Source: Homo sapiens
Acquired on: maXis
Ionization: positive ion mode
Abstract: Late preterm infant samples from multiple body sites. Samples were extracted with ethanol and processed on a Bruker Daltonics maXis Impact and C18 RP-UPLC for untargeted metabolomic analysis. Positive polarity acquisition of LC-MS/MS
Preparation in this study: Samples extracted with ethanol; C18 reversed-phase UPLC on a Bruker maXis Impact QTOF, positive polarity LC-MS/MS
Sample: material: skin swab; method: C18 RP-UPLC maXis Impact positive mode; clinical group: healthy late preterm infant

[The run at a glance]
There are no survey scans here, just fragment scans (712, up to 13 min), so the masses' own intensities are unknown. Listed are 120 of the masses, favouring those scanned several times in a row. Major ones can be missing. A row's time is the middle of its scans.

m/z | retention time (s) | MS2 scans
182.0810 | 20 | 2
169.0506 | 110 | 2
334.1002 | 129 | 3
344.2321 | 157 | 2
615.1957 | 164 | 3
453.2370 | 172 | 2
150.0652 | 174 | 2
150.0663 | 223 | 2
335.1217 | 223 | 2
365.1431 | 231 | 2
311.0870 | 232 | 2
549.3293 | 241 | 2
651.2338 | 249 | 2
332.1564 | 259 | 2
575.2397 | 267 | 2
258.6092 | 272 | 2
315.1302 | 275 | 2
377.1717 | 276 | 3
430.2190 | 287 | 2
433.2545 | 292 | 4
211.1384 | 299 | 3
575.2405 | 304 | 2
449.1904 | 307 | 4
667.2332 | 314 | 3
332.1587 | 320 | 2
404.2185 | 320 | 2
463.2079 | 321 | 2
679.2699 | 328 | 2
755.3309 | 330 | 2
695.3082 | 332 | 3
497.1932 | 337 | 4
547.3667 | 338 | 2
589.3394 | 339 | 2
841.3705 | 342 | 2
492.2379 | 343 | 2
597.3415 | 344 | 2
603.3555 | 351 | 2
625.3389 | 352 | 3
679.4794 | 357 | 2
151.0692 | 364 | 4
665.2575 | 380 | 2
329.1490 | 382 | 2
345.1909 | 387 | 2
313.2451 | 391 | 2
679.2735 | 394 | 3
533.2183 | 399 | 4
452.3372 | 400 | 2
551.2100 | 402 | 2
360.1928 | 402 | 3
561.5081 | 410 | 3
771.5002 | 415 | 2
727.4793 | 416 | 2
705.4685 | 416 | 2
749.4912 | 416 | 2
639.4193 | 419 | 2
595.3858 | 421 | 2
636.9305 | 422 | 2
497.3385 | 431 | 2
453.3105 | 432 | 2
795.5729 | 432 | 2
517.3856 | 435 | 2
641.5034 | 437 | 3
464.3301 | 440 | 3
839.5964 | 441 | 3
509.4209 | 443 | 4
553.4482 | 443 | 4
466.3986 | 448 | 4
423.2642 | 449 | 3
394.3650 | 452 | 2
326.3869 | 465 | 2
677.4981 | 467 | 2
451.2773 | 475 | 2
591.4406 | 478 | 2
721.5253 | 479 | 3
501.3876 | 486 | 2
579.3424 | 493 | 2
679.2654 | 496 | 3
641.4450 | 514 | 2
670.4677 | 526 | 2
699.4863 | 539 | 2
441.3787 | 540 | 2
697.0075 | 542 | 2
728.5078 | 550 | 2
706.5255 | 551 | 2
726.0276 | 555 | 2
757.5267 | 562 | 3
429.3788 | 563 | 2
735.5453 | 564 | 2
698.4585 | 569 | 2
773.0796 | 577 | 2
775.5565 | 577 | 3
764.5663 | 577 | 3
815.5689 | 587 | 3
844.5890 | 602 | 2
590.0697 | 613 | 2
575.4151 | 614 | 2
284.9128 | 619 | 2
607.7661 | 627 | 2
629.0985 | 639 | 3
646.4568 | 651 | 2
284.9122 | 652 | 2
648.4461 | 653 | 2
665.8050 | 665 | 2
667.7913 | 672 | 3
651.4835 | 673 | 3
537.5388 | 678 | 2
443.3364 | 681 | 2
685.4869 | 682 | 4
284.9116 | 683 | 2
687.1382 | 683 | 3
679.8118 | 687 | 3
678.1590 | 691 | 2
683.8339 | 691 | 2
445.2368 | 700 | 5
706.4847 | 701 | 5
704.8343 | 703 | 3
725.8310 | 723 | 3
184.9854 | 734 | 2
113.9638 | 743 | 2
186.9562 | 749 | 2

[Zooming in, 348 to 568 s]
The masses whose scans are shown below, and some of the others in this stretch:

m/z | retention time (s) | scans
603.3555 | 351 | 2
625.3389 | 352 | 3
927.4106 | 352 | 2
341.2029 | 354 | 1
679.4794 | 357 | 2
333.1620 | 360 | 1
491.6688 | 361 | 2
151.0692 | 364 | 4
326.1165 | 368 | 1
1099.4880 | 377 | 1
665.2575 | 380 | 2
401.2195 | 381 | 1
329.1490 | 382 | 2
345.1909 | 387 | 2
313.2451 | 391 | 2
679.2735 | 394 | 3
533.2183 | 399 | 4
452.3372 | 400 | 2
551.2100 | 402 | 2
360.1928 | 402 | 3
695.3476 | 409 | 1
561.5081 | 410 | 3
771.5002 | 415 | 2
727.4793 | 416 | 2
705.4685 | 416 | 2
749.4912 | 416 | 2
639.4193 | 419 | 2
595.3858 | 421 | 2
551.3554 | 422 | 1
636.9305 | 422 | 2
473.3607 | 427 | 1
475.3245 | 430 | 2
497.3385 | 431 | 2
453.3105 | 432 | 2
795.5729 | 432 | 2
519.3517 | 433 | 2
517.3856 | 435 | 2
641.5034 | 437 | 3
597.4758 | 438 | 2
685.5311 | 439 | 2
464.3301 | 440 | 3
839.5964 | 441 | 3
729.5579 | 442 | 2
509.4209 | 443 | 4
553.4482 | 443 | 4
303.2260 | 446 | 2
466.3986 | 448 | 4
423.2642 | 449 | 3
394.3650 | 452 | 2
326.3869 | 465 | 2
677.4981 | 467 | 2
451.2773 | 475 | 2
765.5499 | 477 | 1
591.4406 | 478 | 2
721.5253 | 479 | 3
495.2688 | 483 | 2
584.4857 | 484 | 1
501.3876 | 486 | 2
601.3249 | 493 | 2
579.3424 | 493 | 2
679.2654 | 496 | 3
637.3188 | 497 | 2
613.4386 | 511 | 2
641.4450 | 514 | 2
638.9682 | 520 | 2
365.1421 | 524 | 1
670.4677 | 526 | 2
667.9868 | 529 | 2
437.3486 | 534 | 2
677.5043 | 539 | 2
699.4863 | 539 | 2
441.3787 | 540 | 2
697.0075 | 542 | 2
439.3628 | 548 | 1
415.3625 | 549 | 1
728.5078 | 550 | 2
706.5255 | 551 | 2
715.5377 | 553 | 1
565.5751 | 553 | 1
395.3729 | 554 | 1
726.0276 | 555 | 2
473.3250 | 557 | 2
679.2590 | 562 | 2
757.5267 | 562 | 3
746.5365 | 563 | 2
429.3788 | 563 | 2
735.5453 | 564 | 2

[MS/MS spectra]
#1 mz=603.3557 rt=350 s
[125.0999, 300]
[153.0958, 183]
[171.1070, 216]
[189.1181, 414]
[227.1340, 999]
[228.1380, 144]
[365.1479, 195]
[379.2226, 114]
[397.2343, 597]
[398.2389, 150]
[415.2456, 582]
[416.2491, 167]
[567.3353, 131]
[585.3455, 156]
Neutral losses: H2O to 585.3455, 2 H2O to 567.3353.

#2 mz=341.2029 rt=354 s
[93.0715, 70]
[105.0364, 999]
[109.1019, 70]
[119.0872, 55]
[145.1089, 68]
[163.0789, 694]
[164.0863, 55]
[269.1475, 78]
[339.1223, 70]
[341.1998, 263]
Small ions: 109.1019 C8H13+, 93.0715 C7H9+.

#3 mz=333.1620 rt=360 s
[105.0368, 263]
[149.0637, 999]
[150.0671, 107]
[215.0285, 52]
Formula candidates: C18H25N2O2S+, score 0.10.

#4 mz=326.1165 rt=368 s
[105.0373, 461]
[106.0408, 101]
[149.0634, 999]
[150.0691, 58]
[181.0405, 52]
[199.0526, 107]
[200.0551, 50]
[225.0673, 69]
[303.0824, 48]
Formula candidates: C14H20N3O4S+, score 0.29.

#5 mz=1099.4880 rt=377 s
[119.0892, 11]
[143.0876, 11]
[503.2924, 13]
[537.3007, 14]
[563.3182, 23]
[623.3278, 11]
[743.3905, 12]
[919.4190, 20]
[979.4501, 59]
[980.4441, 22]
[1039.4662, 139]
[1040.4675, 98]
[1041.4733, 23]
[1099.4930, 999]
Neutral losses: C2H4O2 to 1039.4662, C6H12O6 to 919.4190.

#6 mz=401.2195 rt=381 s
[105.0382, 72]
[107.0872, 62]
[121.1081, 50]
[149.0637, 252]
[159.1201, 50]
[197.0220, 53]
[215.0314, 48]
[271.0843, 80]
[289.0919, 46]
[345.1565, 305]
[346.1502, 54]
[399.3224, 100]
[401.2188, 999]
Neutral losses: C4H8 to 345.1565. Small ions: 107.0872 C8H11+.

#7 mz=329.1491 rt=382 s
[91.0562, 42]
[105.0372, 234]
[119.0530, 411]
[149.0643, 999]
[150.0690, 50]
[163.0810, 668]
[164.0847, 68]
Ion formula probably C14H27NaO5P+. This ion alone may not settle the call. Some main peaks are unassigned, so the spectrum may be mixed.

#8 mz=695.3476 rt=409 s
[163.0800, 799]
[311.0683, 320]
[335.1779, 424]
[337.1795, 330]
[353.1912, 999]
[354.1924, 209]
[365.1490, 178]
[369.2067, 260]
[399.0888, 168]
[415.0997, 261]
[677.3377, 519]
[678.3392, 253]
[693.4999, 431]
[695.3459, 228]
Neutral losses: H2O to 677.3377. Formula candidates: C37H51N4O7S+, score 0.12.

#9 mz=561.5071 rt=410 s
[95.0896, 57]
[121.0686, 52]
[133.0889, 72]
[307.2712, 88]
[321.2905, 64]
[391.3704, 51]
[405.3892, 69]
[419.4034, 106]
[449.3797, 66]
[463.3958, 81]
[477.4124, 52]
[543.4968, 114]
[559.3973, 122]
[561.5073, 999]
Neutral losses: H2O to 543.4968.

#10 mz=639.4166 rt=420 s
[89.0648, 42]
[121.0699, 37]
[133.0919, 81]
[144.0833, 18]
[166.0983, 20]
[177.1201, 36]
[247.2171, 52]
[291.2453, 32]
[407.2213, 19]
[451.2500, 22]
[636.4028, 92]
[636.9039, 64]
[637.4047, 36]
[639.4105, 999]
Ion formula probably C33H60NaO10+. This scan alone may not settle the call.

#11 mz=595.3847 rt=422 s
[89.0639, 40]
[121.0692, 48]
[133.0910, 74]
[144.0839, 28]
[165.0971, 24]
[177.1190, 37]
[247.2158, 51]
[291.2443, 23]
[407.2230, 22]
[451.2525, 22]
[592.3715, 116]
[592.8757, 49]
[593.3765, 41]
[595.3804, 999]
Ion formula probably C31H56NaO9+. This scan alone may not settle the call.

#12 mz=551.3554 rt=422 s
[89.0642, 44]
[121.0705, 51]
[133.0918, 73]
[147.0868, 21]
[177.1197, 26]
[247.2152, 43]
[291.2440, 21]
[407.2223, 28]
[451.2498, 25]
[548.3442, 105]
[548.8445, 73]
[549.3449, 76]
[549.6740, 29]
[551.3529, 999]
Ion formula probably C29H52NaO8+. This ion alone may not settle the call.

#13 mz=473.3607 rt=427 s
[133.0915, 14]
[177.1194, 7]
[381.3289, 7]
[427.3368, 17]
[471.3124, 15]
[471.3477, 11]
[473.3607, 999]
Ion formula probably C30H49O4+. This scan alone may not settle the call.

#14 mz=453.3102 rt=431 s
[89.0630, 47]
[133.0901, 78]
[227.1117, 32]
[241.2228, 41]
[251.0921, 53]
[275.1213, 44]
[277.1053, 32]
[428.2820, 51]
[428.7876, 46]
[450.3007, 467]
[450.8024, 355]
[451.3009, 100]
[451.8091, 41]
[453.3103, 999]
Ion formula probably C22H45O9+. The call may need more than this one scan.

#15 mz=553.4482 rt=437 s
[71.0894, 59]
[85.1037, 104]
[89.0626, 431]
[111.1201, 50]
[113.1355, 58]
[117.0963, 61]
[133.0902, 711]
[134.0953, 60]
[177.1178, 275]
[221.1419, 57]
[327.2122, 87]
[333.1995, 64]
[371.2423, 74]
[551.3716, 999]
Ion formula probably C28H61N2O8+. This ion alone may not settle the call. Some main peaks are unassigned, so the spectrum may be mixed.

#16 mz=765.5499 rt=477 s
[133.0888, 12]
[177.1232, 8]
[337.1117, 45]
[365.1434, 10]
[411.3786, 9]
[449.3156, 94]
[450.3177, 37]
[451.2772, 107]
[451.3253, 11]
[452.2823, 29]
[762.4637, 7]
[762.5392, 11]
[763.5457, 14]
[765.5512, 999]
Ion formula probably C42H79NaO8P+. This ion alone may not settle the call.
Peak assignments: m/z 451.2772 C20H45NaO7P+

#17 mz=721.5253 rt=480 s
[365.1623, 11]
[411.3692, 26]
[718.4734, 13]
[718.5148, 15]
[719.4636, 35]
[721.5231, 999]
Ion formula probably C40H74NaO9+. This ion alone may not settle the call.

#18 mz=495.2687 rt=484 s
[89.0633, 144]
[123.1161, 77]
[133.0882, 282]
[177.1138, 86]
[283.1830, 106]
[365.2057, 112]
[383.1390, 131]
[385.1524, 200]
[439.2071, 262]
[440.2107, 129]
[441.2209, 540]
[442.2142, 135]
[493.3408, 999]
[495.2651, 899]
Ion formula probably C30H40O4P+. This scan alone may not settle the call.

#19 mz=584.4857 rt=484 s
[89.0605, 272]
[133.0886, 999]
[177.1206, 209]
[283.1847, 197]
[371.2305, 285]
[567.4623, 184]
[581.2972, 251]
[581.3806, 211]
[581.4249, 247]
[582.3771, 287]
Neutral losses: NH3 to 567.4623. Small ions: 89.0605 C4H9O2+. Often a marker: 89.0605 (polyethylene glycol unit); isomers are possible.

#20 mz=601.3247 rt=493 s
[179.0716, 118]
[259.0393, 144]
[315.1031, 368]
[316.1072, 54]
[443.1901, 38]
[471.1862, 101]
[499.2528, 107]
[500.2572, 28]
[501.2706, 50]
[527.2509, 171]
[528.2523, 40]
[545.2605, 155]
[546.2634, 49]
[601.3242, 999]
Neutral losses: C4H8 to 545.2605. Formula candidates: C30H49O12+, score 0.20.

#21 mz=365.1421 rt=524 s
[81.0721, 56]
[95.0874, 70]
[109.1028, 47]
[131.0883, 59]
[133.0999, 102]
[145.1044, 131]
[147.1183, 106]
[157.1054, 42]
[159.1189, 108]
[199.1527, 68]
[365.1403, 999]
Ion formula probably C22H21O5+.
Peak assignments: m/z 365.1403 C22H21O5+ (precursor); m/z 159.1189 C12H15+; m/z 147.1183 C11H15+; m/z 133.0999 C10H13+; m/z 109.1028 C8H13+; m/z 95.0874 C7H11+

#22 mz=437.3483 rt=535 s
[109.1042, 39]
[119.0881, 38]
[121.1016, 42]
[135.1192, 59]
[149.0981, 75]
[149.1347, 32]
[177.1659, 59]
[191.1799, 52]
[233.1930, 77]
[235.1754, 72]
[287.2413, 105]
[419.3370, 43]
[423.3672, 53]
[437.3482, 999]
Neutral losses: H2O to 419.3370. Small ions: 149.1347 C11H17+. Formula candidates: C24H45N4O3+, score 0.23.

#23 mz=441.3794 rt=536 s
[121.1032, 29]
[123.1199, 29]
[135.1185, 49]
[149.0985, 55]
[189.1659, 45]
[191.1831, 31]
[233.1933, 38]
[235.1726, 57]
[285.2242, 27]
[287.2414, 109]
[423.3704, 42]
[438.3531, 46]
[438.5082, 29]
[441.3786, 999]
Neutral losses: H2O to 423.3704. Small ions: 135.1185 C10H15+, 121.1032 C9H13+.

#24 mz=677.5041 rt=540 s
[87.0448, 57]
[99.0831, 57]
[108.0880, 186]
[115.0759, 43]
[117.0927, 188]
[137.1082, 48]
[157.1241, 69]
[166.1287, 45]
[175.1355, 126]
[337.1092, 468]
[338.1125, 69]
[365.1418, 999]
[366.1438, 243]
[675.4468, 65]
Ion formula probably C37H70N2NaO7+. This scan alone may not settle the call.

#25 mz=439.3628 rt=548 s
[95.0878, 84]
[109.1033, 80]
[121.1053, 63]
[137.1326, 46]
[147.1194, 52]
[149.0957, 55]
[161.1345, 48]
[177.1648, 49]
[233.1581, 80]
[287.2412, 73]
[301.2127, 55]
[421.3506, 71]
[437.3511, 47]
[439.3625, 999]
Ion formula C30H47O2+; adduct and structure open. This scan alone may not settle the call.

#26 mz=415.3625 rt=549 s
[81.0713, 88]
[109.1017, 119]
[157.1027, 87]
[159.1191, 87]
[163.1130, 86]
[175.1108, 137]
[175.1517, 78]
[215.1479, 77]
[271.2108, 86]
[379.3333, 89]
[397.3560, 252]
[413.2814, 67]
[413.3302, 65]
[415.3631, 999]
Ion formula C28H47O2+; adduct and structure open. This scan alone may not settle the call.

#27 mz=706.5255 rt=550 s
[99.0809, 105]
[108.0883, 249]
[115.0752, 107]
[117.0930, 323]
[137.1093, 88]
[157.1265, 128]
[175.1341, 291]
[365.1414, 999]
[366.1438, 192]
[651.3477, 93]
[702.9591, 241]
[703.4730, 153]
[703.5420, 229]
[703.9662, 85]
Ion formula probably C41H73NO6P+. This ion alone may not settle the call.

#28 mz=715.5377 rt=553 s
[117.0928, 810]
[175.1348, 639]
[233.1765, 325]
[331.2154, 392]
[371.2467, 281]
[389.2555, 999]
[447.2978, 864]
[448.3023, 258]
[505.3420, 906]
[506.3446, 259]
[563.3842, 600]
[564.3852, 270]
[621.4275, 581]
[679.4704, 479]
Formula candidates: C40H75O10+, score 0.16.

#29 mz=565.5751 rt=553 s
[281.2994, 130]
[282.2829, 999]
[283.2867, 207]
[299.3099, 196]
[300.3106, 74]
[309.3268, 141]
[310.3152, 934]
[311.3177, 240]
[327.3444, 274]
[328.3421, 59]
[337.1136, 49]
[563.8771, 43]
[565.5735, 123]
[M+H]+ of C36H72N2O2; probably N-[2-(hexadecanoylamino)ethyl]octadecanamide, CCCCCCCCCCCCCCCCCC(=O)NCCNC(=O)CCCCCCCCCCCCCCC or a near isomer.

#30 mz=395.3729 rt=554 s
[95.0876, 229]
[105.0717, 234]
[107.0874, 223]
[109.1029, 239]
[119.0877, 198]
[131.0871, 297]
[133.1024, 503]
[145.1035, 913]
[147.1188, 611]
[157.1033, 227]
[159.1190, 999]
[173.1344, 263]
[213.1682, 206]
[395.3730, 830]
Small ions: 109.1029 C8H13+, 107.0874 C8H11+, 95.0876 C7H11+.

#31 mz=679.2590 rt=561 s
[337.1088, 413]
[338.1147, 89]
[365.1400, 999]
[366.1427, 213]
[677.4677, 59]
Formula candidates: C33H43O15+, score 0.50; C31H44NaO15+, score 0.13. If right, neutral C33H42O15, [M+H]+. Under C33H43O15+: assigned product ions: 365.1400 C22H21O5+, 337.1088 C20H17O5+.

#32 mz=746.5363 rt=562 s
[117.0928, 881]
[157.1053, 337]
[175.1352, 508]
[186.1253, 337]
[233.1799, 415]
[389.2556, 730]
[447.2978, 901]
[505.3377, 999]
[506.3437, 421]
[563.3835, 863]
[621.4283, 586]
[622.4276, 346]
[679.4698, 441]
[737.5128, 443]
Small ions: 117.0928 C6H13O2+.

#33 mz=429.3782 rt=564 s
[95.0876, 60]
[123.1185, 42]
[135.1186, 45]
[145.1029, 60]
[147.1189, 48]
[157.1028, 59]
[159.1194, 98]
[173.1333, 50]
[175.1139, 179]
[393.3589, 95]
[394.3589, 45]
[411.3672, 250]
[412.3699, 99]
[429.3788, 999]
Tentatively CCC(CCC(C)C1CCC2C3C(=O)C=C4CC(O)CCC4(C)C3CCC12C)C(C)C or a related isomer (C29H48O2, [M+H]+). Likely class: Steroids and steroid derivatives.
Peak assignments: m/z 411.3672 C29H47O+ loss of H2O; m/z 175.1139 C12H15O+; m/z 173.1333 C13H17+; m/z 157.1028 C12H13+; m/z 147.1189 C11H15+; m/z 145.1029 C11H13+; m/z 135.1186 C10H15+; m/z 123.1185 C9H15+; m/z 95.0876 C7H11+
Chance of each structure for C29H48O2 [M+H]+: CCC(CCC(C)C1CCC2C3C(=O)C=C4CC(O)CCC4(C)C3CCC12C)C(C)C (24%); 6alpha-hydroxystigmast-4-en-3-one, CCC(CCC(C)C1CCC2C3CC(O)C4=CC(=O)CCC4(C)C3CCC12C)C(C)C (10%); CCC(CCC(C)C1CCC2C3C(C=O)=C4CC(O)CCC4(C)C3CCC12C)C(C)C (5%); not listed (61%)

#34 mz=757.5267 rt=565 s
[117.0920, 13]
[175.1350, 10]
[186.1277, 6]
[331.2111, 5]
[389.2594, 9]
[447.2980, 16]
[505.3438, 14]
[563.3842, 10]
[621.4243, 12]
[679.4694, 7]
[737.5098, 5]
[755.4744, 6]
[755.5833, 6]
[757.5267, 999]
Ion formula probably C42H75N2NaO6P+. This ion alone may not settle the call.
Peak assignments: m/z 757.5267 C42H75N2NaO6P+ (precursor); m/z 117.0920 C6H13O2+

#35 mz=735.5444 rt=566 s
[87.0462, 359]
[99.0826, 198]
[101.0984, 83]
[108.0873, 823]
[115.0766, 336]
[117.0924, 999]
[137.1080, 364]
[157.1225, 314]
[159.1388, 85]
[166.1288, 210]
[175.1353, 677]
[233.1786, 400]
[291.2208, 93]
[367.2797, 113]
Ion formula probably C42H76N2O6P+. This scan alone may not settle the call.
Peak assignments: m/z 159.1388 C9H19O2+; m/z 157.1225 C9H17O2+; m/z 117.0924 C6H13O2+; m/z 115.0766 C6H11O2+

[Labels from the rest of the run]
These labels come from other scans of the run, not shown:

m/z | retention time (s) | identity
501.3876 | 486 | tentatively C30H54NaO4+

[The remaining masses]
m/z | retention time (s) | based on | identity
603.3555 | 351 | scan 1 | unknown
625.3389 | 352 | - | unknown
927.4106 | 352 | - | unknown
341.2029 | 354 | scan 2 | unknown
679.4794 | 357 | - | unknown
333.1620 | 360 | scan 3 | unknown
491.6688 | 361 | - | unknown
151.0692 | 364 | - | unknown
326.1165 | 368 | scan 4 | unknown
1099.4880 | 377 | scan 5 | unknown
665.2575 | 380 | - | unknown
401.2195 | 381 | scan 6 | unknown
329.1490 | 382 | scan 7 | tentatively C14H27NaO5P+ (the spectrum may be mixed)
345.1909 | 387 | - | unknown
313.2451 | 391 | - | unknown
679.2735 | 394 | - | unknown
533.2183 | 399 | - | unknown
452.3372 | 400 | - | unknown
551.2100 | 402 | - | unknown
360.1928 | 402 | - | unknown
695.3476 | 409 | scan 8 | unknown
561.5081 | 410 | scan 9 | unknown
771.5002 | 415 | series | likely an ethoxylated polymer, in a series 44.026 Da apart in neutral mass
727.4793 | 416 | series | likely an ethoxylated polymer, in a series 44.026 Da apart in neutral mass
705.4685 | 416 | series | likely an ethoxylated polymer, in a series 44.026 Da apart in neutral mass
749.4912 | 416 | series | likely an ethoxylated polymer, in a series 44.026 Da apart in neutral mass
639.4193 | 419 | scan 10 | tentatively C33H60NaO10+
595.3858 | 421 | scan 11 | tentatively C31H56NaO9+
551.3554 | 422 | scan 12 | tentatively C29H52NaO8+
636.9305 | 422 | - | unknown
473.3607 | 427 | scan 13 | tentatively C30H49O4+
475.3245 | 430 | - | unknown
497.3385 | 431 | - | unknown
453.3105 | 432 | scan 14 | tentatively C22H45O9+
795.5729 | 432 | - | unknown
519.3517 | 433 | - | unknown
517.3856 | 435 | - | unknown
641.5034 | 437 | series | likely an ethoxylated polymer, in a series 44.026 Da apart in neutral mass
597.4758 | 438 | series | likely an ethoxylated polymer, in a series 44.026 Da apart in neutral mass
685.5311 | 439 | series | likely an ethoxylated polymer, in a series 44.026 Da apart in neutral mass
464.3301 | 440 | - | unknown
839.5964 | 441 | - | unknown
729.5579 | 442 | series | likely an ethoxylated polymer, in a series 44.026 Da apart in neutral mass
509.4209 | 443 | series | likely an ethoxylated polymer, in a series 44.026 Da apart in neutral mass
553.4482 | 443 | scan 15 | tentatively C28H61N2O8+ (the spectrum may be mixed)
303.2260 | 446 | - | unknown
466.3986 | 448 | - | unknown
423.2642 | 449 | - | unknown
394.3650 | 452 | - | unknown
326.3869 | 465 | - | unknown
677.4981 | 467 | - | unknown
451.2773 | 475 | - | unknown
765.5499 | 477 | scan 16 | tentatively C42H79NaO8P+
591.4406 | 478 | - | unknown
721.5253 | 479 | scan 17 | tentatively C40H74NaO9+
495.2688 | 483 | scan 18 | tentatively C30H40O4P+
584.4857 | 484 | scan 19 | unknown
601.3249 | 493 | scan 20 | unknown
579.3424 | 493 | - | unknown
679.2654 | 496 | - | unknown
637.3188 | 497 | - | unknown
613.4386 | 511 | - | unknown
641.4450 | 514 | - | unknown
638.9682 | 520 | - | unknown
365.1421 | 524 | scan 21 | tentatively C22H21O5+
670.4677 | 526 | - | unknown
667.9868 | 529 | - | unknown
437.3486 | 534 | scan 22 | unknown
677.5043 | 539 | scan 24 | tentatively C37H70N2NaO7+
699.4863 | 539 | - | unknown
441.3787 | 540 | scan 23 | unknown
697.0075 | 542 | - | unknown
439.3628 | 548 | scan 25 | probably C30H47O2+
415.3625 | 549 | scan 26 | probably C28H47O2+
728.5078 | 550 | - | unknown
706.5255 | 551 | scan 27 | tentatively C41H73NO6P+
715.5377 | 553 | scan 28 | unknown
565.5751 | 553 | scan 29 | likely N-[2-(hexadecanoylamino)ethyl]octadecanamide or an isomer, C36H72N2O2 [M+H]+, usually a lab contaminant
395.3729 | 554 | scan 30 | unknown
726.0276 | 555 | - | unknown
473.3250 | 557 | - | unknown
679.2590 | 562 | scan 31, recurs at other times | unknown (perhaps background, or a peak's tail)
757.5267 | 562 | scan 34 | tentatively C42H75N2NaO6P+
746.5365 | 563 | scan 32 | unknown
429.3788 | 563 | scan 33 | tentatively CCC(CCC(C)C1CCC2C3C(=O)C=C4CC(O)CCC4(C)C3CCC12C)C(C)C or an isomer, C29H48O2 [M+H]+
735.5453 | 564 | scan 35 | tentatively C42H76N2O6P+